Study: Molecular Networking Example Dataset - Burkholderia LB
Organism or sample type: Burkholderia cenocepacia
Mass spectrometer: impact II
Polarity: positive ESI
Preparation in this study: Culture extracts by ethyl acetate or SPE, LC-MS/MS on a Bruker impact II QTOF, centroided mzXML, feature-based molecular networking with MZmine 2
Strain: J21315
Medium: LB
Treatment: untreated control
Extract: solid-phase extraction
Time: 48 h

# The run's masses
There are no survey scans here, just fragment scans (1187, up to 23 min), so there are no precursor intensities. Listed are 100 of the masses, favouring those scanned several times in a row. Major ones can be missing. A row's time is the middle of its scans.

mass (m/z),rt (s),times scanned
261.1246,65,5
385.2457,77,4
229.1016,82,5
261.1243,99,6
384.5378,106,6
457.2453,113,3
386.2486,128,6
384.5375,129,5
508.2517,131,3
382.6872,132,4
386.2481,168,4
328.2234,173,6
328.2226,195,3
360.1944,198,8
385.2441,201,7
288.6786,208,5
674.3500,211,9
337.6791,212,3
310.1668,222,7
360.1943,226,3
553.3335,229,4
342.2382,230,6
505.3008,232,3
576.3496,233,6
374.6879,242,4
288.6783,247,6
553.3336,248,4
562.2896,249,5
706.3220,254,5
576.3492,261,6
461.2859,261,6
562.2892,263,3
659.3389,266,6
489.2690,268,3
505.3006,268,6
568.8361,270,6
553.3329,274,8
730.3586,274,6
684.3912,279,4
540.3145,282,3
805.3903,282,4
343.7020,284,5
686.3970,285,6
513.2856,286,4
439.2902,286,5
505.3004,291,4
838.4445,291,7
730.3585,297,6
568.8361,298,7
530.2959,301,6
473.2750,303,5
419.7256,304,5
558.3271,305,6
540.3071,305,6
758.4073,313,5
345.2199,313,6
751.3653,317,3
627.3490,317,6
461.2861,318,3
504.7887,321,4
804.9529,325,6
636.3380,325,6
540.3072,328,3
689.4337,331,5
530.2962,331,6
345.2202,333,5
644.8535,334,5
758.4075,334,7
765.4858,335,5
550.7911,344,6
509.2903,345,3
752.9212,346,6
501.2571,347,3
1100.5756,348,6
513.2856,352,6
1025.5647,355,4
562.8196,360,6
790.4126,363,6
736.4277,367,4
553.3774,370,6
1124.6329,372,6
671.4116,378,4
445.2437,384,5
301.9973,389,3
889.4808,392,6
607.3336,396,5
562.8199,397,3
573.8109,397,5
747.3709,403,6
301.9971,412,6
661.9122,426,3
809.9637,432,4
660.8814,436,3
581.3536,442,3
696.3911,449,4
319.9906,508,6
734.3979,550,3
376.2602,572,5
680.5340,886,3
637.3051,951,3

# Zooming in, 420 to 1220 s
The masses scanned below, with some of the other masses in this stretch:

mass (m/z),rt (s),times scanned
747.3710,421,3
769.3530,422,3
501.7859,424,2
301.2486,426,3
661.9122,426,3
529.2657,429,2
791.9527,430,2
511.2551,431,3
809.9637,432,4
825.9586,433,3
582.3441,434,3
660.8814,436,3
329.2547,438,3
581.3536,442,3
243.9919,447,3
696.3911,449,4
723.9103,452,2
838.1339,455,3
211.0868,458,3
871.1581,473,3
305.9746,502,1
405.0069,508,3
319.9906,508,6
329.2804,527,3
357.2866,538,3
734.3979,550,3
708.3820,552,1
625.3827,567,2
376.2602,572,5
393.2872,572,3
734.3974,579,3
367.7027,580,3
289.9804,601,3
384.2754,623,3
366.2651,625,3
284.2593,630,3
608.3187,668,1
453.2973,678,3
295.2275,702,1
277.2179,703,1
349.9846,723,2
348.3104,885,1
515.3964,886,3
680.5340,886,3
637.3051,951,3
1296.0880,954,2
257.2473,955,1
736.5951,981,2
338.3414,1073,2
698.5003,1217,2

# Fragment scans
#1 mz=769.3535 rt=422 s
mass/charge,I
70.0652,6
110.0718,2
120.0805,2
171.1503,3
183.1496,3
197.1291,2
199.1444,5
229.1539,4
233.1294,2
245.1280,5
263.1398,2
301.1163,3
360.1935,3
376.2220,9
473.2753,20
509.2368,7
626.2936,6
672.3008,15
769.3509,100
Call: C39H50N6NaO9+; most likely C39H50N6O9 as [M+Na]+. No structure assigned. Likely class: Polypeptides. Another ion of the same compound would help confirm this.
Annotated peaks:
70.0652 C4H8N+
110.0718 C5H8N3+
120.0805 C8H10N+
171.1503 C9H19N2O+
183.1496 C10H19N2O+
769.3509 C39H50N6NaO9+ precursor

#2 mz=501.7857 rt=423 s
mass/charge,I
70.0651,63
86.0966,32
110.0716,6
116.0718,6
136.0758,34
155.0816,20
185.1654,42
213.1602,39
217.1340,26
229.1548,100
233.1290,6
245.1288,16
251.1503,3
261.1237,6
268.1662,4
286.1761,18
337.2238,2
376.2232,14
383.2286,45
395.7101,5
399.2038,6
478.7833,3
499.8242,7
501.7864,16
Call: By mass alone: 116.0718 C5H10NO2+, 86.0966 C5H12N+, 70.0651 C4H8N+. Possible markers: 86.0966 (leucine or isoleucine immonium), 70.0651 (proline immonium).

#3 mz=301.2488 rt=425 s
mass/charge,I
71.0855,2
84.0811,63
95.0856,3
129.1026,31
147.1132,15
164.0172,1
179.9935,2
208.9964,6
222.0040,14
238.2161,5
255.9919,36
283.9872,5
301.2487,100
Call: Tentatively Lys-C10:0, CCCCCCCCCC(=O)NC(CCCCN)C(=O)O (C16H32N2O3, [M+H]+). Likely class: Carboxylic acids and derivatives.
Chance of each structure for C16H32N2O3 [M+H]+:
0.59 Lys-C10:0, CCCCCCCCCC(=O)NC(CCCCN)C(=O)O
0.41 not listed
Annotated peaks:
84.0811 C5H10N+
95.0856 C7H11+
129.1026 C6H13N2O+ (loss of C10H20O2)
147.1132 C6H15N2O2+ (loss of C10H18O)
238.2161 C15H28NO+ (loss of CH5NO2)
301.2487 C16H33N2O3+ precursor

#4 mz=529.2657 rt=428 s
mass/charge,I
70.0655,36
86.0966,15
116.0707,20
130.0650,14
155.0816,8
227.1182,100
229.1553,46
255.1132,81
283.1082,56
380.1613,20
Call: The ion is C27H37N4O7+. Another ion of the same compound would help confirm this.
Annotated peaks:
70.0655 C4H8N+
86.0966 C5H12N+
116.0707 C5H10NO2+
130.0650 C9H8N+
155.0816 C7H11N2O2+
227.1182 C14H15N2O+
229.1553 C11H21N2O3+
255.1132 C15H15N2O2+

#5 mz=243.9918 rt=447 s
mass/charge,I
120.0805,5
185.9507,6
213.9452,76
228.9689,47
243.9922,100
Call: C9H10NOS3+; most likely C9H9NOS3 as [M+H]+. No structure assigned. This scan alone may not settle the call.
Chance of each structure for C9H9NOS3 [M+H]+:
0.07 CSc1nc2ccc(O)c(SC)c2s1 (in silico)
0.05 CSc1cc(O)c2nc(SC)sc2c1 (in silico)
0.03 CSc1nc2c(SC)cc(O)cc2s1 (in silico)
0.85 not listed
Annotated peaks:
120.0805 C8H10N+ (loss of COS3)
185.9507 C6H4NS3+ (loss of C3H6O)
213.9452 C7H4NOS3+ (loss of C2H6)
243.9922 C9H10NOS3+ precursor

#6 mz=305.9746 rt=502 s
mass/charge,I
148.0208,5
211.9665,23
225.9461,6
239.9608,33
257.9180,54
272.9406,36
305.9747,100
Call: Reads as inorganic or metal-containing ion.

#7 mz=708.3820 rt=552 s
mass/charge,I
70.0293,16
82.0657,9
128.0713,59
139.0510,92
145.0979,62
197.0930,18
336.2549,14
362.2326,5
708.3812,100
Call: By mass alone: 82.0657 C5H8N+, 70.0293 C3H4NO+.

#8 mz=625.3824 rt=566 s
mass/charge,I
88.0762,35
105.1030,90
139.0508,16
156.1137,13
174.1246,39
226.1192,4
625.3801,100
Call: By mass alone: 105.1030 C4H13N2O+, 88.0762 C4H10NO+.

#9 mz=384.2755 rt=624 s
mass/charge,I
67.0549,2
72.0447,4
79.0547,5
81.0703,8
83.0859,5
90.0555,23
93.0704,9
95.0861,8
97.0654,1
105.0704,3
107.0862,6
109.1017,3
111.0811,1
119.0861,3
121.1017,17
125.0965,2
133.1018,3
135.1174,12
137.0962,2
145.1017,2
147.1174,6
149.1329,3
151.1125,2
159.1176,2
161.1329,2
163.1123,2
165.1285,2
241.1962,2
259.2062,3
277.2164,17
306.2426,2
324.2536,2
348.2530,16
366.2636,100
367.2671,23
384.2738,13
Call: The ion is C21H38NO5+.
Annotated peaks:
79.0547 C6H7+
81.0703 C6H9+
83.0859 C6H11+
90.0555 C3H8NO2+
93.0704 C7H9+
95.0861 C7H11+
107.0862 C8H11+
121.1017 C9H13+
135.1174 C10H15+
147.1174 C11H15+
277.2164 C18H29O2+ (loss of C3H9NO3)
348.2530 C21H34NO3+ (loss of 2 H2O)
366.2636 C21H36NO4+ (loss of H2O)
384.2738 C21H38NO5+ precursor

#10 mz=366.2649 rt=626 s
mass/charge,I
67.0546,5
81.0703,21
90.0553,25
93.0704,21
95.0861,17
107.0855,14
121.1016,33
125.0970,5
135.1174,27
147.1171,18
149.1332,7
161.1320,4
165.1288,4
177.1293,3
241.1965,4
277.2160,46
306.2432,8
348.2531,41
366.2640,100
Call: The ion is C21H36NO4+. Likely class: Carboxylic acids and derivatives.
Annotated peaks:
67.0546 C5H7+
81.0703 C6H9+
90.0553 C3H8NO2+
93.0704 C7H9+
95.0861 C7H11+
107.0855 C8H11+
121.1016 C9H13+
125.0970 C8H13O+
135.1174 C10H15+
147.1171 C11H15+
149.1332 C11H17+
161.1320 C12H17+
241.1965 C18H25+
277.2160 C18H29O2+ (loss of C3H7NO2)
306.2432 C19H32NO2+ (loss of C2H4O2)
348.2531 C21H34NO3+ (loss of H2O)
366.2640 C21H36NO4+ precursor

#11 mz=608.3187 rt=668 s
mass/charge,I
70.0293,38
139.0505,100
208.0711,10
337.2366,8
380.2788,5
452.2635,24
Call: Candidate ion formulas, none certain: C28H51NO11P+ 0.25. By mass alone: 70.0293 C3H4NO+.

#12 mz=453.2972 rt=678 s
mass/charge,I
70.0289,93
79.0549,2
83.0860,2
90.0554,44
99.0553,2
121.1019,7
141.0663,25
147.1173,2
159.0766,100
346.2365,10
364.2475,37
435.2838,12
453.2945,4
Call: The ion is C24H41N2O6+. Likely class: Carboxylic acids and derivatives.
Annotated peaks:
70.0289 C3H4NO+
90.0554 C3H8NO2+
121.1019 C9H13+
141.0663 C6H9N2O2+
159.0766 C6H11N2O3+
346.2365 C21H32NO3+ (loss of C3H9NO3)
364.2475 C21H34NO4+ (loss of C3H7NO2)
435.2838 C24H39N2O5+ (loss of H2O)
453.2945 C24H41N2O6+ precursor

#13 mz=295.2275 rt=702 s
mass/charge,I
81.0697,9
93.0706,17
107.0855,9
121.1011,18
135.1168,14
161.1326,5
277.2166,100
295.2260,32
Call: The ion is C18H31O3+.
Annotated peaks:
81.0697 C6H9+
93.0706 C7H9+
107.0855 C8H11+ (loss of C10H20O3)
121.1011 C9H13+ (loss of C9H18O3)
135.1168 C10H15+ (loss of C8H16O3)
161.1326 C12H17+ (loss of C6H14O3)
277.2166 C18H29O2+ (loss of H2O)
295.2260 C18H31O3+ precursor

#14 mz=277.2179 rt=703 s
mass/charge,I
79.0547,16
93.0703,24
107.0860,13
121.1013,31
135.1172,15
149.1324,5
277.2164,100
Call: Ion formula probably C18H29O2+.
Annotated peaks:
79.0547 C6H7+ (loss of C12H22O2)
93.0703 C7H9+ (loss of C11H20O2)
107.0860 C8H11+ (loss of C10H18O2)
121.1013 C9H13+ (loss of C9H16O2)
135.1172 C10H15+ (loss of C8H14O2)
149.1324 C11H17+ (loss of C7H12O2)
277.2164 C18H29O2+ precursor

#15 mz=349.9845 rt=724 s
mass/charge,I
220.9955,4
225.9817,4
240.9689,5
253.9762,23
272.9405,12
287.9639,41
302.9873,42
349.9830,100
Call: Reads as inorganic or metal-containing ion.

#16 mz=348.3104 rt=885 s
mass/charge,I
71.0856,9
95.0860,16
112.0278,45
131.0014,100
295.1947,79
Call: The ion is C19H42NO4+. This scan alone may not settle the call. Much of the strong signal is not assigned to this ion.

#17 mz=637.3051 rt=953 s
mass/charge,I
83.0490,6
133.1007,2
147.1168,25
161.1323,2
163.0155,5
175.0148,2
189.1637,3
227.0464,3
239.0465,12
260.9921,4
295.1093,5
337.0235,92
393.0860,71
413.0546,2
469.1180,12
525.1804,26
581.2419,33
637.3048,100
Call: Tentatively CC(C)(C)c1ccc(OP2(=O)OCC3(CO2)COP(=O)(Oc2ccc(C(C)(C)C)cc2C(C)(C)C)OC3)c(C(C)(C)C)c1 (C33H50O8P2, [M+H]+).
Chance of each structure for C33H50O8P2 [M+H]+:
0.63 CC(C)(C)c1ccc(OP2(=O)OCC3(CO2)COP(=O)(Oc2ccc(C(C)(C)C)cc2C(C)(C)C)OC3)c(C(C)(C)C)c1
0.37 not listed
Annotated peaks:
83.0490 C5H7O+
147.1168 C11H15+
163.0155 C5H8O4P+
393.0860 C15H23O8P2+
469.1180 C21H27O8P2+ (loss of C12H24)
525.1804 C25H35O8P2+ (loss of C8H16)
581.2419 C29H43O8P2+ (loss of C4H8)
637.3048 C33H51O8P2+ precursor

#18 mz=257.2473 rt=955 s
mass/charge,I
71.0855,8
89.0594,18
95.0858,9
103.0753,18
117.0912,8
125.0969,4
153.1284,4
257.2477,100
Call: [M+H]+ of C16H32O2; a weak lead is Ethyl myristate, CCCCCCCCCCCCCC(=O)OCC or something close to it. Likely class: Fatty Acyls.
Annotated peaks:
71.0855 C5H11+ (loss of C11H22O2)
95.0858 C7H11+
103.0753 C5H11O2+ (loss of C11H22)
117.0912 C6H13O2+ (loss of C10H20)
125.0969 C8H13O+
257.2477 C16H33O2+ precursor

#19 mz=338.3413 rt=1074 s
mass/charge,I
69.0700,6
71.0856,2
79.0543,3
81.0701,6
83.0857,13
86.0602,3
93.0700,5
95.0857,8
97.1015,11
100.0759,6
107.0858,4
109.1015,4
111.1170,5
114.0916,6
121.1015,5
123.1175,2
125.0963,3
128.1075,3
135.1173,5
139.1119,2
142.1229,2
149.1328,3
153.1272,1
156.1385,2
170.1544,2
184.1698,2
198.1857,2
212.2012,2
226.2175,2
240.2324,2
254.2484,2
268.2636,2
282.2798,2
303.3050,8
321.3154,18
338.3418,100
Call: C22H44NO+; most likely C22H43NO as [M+H]+. No structure assigned. Likely class: Fatty Acyls.
Annotated peaks:
69.0700 C5H9+
71.0856 C5H11+
79.0543 C6H7+
81.0701 C6H9+
83.0857 C6H11+
86.0602 C4H8NO+
93.0700 C7H9+
95.0857 C7H11+
97.1015 C7H13+
100.0759 C5H10NO+
107.0858 C8H11+
109.1015 C8H13+
111.1170 C8H15+
114.0916 C6H12NO+
121.1015 C9H13+
123.1175 C9H15+
125.0963 C8H13O+
128.1075 C7H14NO+
135.1173 C10H15+
139.1119 C9H15O+ (loss of C13H29N)
142.1229 C8H16NO+ (loss of C14H28)
149.1328 C11H17+
153.1272 C10H17O+ (loss of C12H27N)
156.1385 C9H18NO+ (loss of C13H26)
170.1544 C10H20NO+ (loss of C12H24)
184.1698 C11H22NO+ (loss of C11H22)
198.1857 C12H24NO+ (loss of C10H20)
212.2012 C13H26NO+ (loss of C9H18)
226.2175 C14H28NO+ (loss of C8H16)
240.2324 C15H30NO+ (loss of C7H14)
254.2484 C16H32NO+ (loss of C6H12)
268.2636 C17H34NO+ (loss of C5H10)
282.2798 C18H36NO+ (loss of C4H8)
303.3050 C22H39+ (loss of H2O + NH3)
321.3154 C22H41O+ (loss of NH3)
338.3418 C22H44NO+ precursor

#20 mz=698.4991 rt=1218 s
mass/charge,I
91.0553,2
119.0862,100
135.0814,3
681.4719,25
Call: C42H68NO7+; most likely C42H64O7 as [M+NH4]+. No structure assigned.
Chance of each structure for C42H64O7 [M+NH4]+:
0.33 CCCCCCCCCCCCCCCCCC(=O)OCC(O)C1OC(c2ccc(C)c(C)c2)OC2COC(c3ccc(C)c(C)c3)OC21
0.67 not listed
Annotated peaks:
119.0862 C9H11+
681.4719 C42H65O7+ (loss of NH3)

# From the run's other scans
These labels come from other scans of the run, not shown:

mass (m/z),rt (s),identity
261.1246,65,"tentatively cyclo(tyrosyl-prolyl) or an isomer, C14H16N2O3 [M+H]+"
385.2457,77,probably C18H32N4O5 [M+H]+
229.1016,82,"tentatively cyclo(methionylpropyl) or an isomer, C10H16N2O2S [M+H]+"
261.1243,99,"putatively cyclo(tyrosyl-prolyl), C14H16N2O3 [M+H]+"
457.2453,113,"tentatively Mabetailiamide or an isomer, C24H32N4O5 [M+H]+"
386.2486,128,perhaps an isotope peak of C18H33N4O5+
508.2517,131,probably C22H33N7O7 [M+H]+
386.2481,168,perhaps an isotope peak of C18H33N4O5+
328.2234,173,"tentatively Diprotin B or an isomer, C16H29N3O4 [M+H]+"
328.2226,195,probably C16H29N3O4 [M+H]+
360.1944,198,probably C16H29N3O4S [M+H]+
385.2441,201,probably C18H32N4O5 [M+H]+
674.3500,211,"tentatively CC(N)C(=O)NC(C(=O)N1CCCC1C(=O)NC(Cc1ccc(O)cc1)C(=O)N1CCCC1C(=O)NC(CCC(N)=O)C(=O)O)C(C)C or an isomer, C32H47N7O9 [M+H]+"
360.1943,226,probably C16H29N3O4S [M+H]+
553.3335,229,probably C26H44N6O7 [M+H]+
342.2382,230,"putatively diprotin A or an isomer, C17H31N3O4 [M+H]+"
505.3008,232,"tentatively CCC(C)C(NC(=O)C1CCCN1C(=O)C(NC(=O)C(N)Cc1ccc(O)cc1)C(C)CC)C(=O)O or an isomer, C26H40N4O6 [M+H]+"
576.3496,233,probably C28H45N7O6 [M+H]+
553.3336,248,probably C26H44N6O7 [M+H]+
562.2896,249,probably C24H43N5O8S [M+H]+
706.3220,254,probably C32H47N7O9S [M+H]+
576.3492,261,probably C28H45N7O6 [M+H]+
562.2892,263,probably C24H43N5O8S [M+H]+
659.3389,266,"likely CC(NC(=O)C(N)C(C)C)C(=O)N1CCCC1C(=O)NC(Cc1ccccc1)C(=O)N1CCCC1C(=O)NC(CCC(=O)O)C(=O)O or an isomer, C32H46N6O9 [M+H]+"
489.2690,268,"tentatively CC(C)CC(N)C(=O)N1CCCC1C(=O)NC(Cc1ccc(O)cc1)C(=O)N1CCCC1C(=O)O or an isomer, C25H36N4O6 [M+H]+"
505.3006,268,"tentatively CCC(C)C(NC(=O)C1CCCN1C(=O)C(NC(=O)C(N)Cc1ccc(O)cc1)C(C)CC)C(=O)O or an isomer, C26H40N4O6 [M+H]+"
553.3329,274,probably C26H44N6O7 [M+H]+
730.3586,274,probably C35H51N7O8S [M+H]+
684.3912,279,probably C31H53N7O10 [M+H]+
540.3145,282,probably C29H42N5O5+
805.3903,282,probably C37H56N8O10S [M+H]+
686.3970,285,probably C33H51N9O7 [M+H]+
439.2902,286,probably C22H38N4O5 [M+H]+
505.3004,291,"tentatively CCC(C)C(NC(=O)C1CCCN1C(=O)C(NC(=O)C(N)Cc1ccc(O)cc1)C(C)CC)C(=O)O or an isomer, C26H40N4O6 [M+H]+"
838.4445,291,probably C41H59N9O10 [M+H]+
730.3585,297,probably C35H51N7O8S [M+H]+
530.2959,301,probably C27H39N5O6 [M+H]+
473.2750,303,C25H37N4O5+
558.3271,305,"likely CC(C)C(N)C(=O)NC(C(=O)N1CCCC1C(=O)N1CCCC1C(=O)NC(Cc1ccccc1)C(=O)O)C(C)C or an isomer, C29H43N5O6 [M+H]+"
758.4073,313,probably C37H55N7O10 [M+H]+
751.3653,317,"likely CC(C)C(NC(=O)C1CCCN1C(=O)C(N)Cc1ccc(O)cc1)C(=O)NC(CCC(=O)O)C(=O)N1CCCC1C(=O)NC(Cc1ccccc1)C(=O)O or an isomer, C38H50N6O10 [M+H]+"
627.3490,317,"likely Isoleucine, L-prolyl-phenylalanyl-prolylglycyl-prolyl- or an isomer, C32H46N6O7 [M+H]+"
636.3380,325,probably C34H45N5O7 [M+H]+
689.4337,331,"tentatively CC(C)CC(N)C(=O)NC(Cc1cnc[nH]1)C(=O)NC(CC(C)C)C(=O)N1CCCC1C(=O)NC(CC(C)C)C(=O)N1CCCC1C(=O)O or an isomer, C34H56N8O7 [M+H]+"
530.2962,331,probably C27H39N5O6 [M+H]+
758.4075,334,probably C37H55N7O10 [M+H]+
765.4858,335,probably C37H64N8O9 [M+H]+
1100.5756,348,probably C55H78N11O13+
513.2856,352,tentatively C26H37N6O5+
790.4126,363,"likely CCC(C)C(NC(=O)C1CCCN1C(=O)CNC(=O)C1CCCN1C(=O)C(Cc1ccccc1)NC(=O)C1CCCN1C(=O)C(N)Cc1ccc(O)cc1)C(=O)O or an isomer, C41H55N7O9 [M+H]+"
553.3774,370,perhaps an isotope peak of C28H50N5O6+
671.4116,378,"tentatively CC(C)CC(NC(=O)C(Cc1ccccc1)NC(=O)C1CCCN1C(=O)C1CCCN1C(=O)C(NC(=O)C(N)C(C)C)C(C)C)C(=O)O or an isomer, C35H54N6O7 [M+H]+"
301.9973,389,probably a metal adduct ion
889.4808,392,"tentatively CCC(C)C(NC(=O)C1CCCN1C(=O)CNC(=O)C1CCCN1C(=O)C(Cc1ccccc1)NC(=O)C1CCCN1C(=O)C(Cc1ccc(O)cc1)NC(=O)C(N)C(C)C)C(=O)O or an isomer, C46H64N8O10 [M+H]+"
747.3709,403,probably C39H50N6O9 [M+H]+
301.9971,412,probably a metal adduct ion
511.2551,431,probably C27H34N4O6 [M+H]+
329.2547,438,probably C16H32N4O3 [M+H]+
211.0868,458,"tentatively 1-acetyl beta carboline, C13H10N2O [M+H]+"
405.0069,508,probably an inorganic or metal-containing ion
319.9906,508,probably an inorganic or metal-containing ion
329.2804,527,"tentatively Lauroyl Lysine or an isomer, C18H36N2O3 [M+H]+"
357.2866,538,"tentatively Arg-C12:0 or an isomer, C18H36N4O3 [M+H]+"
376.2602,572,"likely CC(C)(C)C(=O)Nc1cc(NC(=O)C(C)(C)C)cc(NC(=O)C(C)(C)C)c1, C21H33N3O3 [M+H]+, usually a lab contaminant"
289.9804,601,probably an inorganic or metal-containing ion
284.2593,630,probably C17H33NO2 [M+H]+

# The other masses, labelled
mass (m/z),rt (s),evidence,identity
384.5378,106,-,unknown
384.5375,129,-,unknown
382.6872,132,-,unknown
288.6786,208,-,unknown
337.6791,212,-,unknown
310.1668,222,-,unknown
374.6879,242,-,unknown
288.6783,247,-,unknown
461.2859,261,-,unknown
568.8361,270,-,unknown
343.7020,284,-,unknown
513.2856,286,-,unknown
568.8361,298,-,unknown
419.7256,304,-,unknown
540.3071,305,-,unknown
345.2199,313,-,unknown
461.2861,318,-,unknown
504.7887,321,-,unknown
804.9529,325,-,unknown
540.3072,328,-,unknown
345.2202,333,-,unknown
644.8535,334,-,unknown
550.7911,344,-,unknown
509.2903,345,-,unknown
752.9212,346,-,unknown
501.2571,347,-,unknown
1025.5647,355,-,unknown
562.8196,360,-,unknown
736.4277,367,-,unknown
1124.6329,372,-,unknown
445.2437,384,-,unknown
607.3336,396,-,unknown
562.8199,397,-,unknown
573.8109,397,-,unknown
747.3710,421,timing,probably [M+H]+ of the molecule that gives 769.3530 (C39H50N6O9)
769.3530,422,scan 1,probably C39H50N6O9 [M+Na]+
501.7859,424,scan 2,unknown
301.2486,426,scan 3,"tentatively Lys-C10:0, C16H32N2O3 [M+H]+"
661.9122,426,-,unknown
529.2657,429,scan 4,probably C27H37N4O7+
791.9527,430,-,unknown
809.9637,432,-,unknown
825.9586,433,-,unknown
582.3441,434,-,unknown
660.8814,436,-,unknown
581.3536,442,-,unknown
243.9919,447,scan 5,probably C9H9NOS3 [M+H]+
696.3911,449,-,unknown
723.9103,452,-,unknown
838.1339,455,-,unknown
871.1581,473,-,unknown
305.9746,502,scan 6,probably an inorganic or metal-containing ion
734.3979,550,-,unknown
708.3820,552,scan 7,unknown
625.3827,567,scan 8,unknown
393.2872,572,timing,"probably [M+NH4]+ of the molecule that gives 376.2602 (C21H33N3O3), usually a lab contaminant"
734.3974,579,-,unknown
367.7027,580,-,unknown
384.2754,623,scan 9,C21H38NO5+
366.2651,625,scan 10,C21H36NO4+
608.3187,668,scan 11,unknown
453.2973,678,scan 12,C24H41N2O6+
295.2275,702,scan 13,C18H31O3+
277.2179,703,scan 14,tentatively C18H29O2+
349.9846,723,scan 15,probably an inorganic or metal-containing ion
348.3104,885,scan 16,probably C19H42NO4+ (the spectrum may be mixed)
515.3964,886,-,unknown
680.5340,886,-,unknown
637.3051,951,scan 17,"tentatively CC(C)(C)c1ccc(OP2(=O)OCC3(CO2)COP(=O)(Oc2ccc(C(C)(C)C)cc2C(C)(C)C)OC3)c(C(C)(C)C)c1, C33H50O8P2 [M+H]+, usually a lab contaminant"
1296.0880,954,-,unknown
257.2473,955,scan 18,"tentatively Ethyl myristate or an isomer, C16H32O2 [M+H]+"
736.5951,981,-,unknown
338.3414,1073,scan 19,probably C22H43NO [M+H]+
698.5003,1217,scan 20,probably C42H64O7 [M+NH4]+

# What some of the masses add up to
- At 422 s, 2 masses probably come from one molecule, C39H50N6O9: 769.3530 [M+Na]+ and 747.3710 [M+H]+.
- At 572 s, 2 masses probably come from one molecule, likely CC(C)(C)C(=O)Nc1cc(NC(=O)C(C)(C)C)cc(NC(=O)C(C)(C)C)c1 (C21H33N3O3), usually a lab contaminant: 376.2602 [M+H]+ and 393.2872 [M+NH4]+.